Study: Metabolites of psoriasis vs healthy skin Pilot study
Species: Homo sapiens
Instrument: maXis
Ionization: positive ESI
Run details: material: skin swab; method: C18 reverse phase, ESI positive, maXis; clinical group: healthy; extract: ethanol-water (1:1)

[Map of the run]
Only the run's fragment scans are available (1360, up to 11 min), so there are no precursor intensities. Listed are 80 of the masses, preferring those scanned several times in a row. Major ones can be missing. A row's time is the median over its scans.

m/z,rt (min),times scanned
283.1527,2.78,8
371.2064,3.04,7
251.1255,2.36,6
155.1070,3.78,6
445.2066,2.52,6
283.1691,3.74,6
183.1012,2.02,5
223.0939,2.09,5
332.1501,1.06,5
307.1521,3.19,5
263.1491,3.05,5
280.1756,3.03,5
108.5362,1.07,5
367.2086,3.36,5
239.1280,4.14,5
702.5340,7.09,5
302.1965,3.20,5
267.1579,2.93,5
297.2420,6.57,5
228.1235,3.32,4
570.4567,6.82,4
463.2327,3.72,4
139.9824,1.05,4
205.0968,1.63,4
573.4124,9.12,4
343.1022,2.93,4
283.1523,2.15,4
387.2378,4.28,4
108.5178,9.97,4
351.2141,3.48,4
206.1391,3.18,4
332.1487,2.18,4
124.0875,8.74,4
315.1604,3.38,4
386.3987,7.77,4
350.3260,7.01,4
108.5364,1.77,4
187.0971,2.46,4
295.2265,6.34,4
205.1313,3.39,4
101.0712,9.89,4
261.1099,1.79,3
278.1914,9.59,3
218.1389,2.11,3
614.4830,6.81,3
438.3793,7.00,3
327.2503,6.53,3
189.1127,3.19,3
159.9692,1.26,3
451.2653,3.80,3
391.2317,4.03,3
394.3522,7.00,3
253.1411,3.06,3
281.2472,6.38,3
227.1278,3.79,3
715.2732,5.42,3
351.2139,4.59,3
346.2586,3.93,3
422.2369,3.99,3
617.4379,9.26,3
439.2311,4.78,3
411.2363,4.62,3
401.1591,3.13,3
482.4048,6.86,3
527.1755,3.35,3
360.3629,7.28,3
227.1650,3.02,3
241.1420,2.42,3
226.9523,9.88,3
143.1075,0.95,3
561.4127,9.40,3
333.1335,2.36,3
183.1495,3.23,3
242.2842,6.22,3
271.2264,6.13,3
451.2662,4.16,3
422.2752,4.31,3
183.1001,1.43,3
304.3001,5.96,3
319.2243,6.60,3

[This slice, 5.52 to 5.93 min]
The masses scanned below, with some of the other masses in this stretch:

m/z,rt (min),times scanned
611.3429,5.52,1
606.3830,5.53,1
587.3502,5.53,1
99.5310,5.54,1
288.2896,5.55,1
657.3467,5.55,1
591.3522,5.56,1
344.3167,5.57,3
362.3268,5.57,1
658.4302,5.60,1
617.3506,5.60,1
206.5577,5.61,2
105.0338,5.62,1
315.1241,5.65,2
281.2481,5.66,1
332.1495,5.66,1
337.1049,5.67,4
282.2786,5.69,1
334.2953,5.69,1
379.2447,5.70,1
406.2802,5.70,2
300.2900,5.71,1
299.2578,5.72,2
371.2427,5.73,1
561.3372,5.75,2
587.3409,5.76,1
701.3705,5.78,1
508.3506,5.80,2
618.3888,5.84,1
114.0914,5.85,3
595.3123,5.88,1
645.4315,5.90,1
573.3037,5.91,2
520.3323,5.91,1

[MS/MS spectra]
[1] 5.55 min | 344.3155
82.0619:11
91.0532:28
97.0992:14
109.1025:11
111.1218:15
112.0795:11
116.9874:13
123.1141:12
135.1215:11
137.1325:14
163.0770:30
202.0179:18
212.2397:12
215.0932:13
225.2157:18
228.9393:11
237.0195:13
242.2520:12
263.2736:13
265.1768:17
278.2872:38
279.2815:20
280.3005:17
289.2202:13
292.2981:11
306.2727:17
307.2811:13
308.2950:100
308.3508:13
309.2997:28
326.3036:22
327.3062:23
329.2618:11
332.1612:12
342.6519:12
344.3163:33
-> Best ion formula, uncertain: C20H42NO3+. Much of the strong signal is not assigned to this ion.

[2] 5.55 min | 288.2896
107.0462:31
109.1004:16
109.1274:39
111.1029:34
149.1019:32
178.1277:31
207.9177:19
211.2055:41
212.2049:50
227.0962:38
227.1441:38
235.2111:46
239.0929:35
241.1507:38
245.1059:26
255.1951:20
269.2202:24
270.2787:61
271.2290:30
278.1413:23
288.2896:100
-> Best ion formula, uncertain: C17H38NO2+. Much of the strong signal is not assigned to this ion.

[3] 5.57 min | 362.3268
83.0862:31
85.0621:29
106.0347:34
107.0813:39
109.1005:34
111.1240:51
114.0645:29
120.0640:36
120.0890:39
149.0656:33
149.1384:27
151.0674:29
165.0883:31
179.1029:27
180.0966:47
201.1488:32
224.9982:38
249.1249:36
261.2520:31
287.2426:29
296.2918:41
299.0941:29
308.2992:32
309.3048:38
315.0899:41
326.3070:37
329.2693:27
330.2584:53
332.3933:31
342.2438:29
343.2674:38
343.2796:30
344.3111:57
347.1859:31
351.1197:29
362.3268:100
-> Best ion formula, uncertain: C20H44NO4+. A better scan would help confirm this. Much of the strong signal is not assigned to this ion.

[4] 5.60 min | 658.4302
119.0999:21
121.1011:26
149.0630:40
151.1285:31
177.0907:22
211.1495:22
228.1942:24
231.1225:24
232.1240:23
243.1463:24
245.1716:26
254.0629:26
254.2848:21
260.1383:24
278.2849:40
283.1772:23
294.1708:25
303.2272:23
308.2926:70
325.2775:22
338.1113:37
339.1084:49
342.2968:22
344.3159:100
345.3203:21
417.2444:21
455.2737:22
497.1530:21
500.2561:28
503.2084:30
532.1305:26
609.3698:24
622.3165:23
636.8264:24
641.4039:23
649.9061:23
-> Mass differences fit NH3 to 641.4039. Fragments with one fitting formula: 121.1011 C9H13+. Formula: undetermined. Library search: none.

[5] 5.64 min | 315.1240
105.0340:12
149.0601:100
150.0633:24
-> [M+H]+ of C18H18O5; a weak lead is Diethylene glycol dibenzoate, O=C(OCCOCCOC(=O)c1ccccc1)c1ccccc1 or something close to it. A better scan would help confirm this.
Peak assignments: 105.0340 C7H5O+ | 149.0601 C9H9O2+ (loss of C9H10O3)
Chance of each structure for C18H18O5 [M+H]+: Diethylene glycol dibenzoate, O=C(OCCOCCOC(=O)c1ccccc1)c1ccccc1 39% | none of these 61%

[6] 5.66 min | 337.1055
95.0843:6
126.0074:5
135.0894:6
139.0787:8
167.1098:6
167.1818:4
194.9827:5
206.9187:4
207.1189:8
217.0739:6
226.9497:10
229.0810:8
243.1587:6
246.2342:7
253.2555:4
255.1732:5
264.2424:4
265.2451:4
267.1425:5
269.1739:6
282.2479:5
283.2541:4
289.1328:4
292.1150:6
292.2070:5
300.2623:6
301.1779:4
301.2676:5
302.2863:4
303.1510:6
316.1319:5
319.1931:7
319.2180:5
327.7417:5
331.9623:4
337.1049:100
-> Composition C18H18NaO5+; not identified further. This ion alone may not settle the call.

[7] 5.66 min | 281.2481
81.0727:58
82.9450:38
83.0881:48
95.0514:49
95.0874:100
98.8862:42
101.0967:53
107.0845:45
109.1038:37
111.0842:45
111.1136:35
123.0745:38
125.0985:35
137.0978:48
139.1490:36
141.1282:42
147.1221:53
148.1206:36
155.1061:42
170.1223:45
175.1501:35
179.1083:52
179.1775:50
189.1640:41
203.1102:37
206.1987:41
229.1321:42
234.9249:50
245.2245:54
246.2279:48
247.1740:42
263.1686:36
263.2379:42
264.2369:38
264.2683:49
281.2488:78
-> Best ion formula, uncertain: C18H33O2+. Much of the strong signal is not assigned to this ion.

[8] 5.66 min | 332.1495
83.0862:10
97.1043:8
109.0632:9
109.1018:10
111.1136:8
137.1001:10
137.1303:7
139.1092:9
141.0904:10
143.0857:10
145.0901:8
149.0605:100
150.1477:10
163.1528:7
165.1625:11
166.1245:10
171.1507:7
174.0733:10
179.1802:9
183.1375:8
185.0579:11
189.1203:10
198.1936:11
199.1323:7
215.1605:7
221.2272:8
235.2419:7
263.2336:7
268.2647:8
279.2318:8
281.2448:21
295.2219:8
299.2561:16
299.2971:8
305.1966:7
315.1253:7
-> Comes out with scan 5, and the two masses fit one molecule, C18H18O5, as [M+H]+ there and [M+NH4]+ here. The ion is then C18H22NO5+.
Peak assignments: 83.0862 C6H11+ | 109.1018 C8H13+ | 141.0904 C8H13O2+ (loss of C10H9NO3) | 143.0857 C11H11+ (loss of C7H11NO5) | 149.0605 C9H9O2+ (loss of C9H13NO3)

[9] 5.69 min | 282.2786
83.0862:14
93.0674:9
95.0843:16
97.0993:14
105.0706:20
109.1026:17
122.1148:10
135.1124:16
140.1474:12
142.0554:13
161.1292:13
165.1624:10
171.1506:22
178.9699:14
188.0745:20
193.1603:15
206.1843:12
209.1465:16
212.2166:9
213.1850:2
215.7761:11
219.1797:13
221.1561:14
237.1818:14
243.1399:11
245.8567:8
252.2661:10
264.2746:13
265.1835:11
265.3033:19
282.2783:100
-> Composition C18H36NO+; not identified further. A better scan would help confirm this. Much of the strong signal is not assigned to this ion.

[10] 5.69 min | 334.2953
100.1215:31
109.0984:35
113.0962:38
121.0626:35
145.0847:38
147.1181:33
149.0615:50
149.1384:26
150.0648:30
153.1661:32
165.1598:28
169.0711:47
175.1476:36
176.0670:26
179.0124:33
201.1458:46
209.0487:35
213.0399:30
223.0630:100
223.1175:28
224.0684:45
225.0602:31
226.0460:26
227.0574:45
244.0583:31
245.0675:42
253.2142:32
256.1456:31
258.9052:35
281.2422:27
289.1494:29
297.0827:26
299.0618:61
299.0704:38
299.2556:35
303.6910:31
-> Best ion formula, uncertain: C18H40NO4+. A better scan would help confirm this. Much of the strong signal is not assigned to this ion.

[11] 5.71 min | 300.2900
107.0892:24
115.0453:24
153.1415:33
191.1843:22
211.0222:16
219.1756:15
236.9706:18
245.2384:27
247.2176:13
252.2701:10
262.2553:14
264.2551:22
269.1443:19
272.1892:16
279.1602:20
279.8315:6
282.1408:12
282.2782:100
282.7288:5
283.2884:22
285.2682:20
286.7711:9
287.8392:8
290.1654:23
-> Ion C18H38NO2+, likely [M+H]+ of C18H37NO2; structure open. Much of the strong signal is not assigned to this ion.

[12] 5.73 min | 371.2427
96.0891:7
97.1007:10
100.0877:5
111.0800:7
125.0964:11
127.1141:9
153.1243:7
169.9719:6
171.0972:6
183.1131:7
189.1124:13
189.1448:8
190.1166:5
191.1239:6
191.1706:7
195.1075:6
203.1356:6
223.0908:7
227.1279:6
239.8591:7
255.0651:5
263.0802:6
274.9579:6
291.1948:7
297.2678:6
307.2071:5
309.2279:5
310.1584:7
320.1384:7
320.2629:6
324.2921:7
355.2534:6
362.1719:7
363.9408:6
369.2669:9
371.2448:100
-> Best ion formula, uncertain: C20H35O6+.

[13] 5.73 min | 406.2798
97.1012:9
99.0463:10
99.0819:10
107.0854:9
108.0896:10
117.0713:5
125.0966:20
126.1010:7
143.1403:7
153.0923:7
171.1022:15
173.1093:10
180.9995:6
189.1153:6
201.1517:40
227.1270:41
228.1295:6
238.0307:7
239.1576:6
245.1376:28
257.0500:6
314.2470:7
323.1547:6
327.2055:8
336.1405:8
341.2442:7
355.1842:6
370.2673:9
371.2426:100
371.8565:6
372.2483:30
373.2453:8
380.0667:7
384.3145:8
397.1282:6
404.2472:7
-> Composition C20H40NO7+; not identified further.
Peak assignments: 97.1012 C7H13+ | 107.0854 C8H11+ | 125.0966 C8H13O+ | 171.1022 C9H15O3+ | 201.1517 C14H19N+• | 245.1376 C12H21O5+ (loss of C8H19NO2) | 371.2426 C20H35O6+ (loss of H2O + NH3)

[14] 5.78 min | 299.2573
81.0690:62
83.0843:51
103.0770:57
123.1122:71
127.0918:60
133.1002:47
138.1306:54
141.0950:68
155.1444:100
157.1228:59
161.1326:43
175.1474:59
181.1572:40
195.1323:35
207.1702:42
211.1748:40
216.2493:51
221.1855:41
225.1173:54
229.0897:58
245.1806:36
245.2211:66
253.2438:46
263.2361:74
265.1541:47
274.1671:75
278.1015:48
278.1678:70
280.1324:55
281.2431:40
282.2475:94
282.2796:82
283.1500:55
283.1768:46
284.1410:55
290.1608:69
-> Mass differences fit 2 H2O to 263.2361. Fragments with one fitting formula: 157.1228 C9H17O2+. Formula: undetermined. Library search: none.

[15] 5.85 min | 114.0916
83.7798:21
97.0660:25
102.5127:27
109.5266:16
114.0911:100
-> Composition C6H12NO+; not identified further. A better scan would help confirm this.

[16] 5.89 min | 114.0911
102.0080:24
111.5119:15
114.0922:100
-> Composition C6H12NO+; not identified further. A better scan would help confirm this.

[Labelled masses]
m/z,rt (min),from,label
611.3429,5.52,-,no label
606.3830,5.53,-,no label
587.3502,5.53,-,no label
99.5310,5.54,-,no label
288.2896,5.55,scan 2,tentatively C17H38NO2+ (the spectrum may be mixed)
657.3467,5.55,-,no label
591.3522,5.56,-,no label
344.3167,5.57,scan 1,tentatively C20H42NO3+ (the spectrum may be mixed)
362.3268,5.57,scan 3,tentatively C20H44NO4+ (the spectrum may be mixed)
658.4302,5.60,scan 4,no label
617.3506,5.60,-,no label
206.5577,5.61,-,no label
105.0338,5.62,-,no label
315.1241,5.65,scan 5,"tentatively Diethylene glycol dibenzoate or an isomer, C18H18O5 [M+H]+, usually a lab contaminant"
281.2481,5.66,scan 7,tentatively C18H33O2+ (the spectrum may be mixed)
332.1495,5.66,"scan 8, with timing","probably [M+NH4]+ of the molecule that gives 315.1241 (tentatively Diethylene glycol dibenzoate or an isomer), usually a lab contaminant"
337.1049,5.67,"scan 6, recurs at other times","probably C18H18NaO5+ (perhaps background, or a peak's tail)"
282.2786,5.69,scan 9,probably C18H36NO+ (the spectrum may be mixed)
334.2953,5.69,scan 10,tentatively C18H40NO4+ (the spectrum may be mixed)
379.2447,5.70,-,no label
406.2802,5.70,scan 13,C20H40NO7+
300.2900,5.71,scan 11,probably C18H37NO2 [M+H]+ (the spectrum may be mixed)
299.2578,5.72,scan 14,no label
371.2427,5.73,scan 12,tentatively C20H35O6+
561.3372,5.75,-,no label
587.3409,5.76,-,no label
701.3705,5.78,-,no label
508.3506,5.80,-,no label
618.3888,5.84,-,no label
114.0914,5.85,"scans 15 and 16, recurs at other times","probably C6H12NO+ (perhaps background, or a peak's tail)"
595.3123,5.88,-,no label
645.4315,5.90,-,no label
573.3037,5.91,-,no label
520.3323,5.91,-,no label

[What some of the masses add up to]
- At 5.65 min, 2 masses probably come from one molecule, tentatively Diethylene glycol dibenzoate or an isomer (C18H18O5), usually a lab contaminant: 315.1241 [M+H]+ and 332.1495 [M+NH4]+.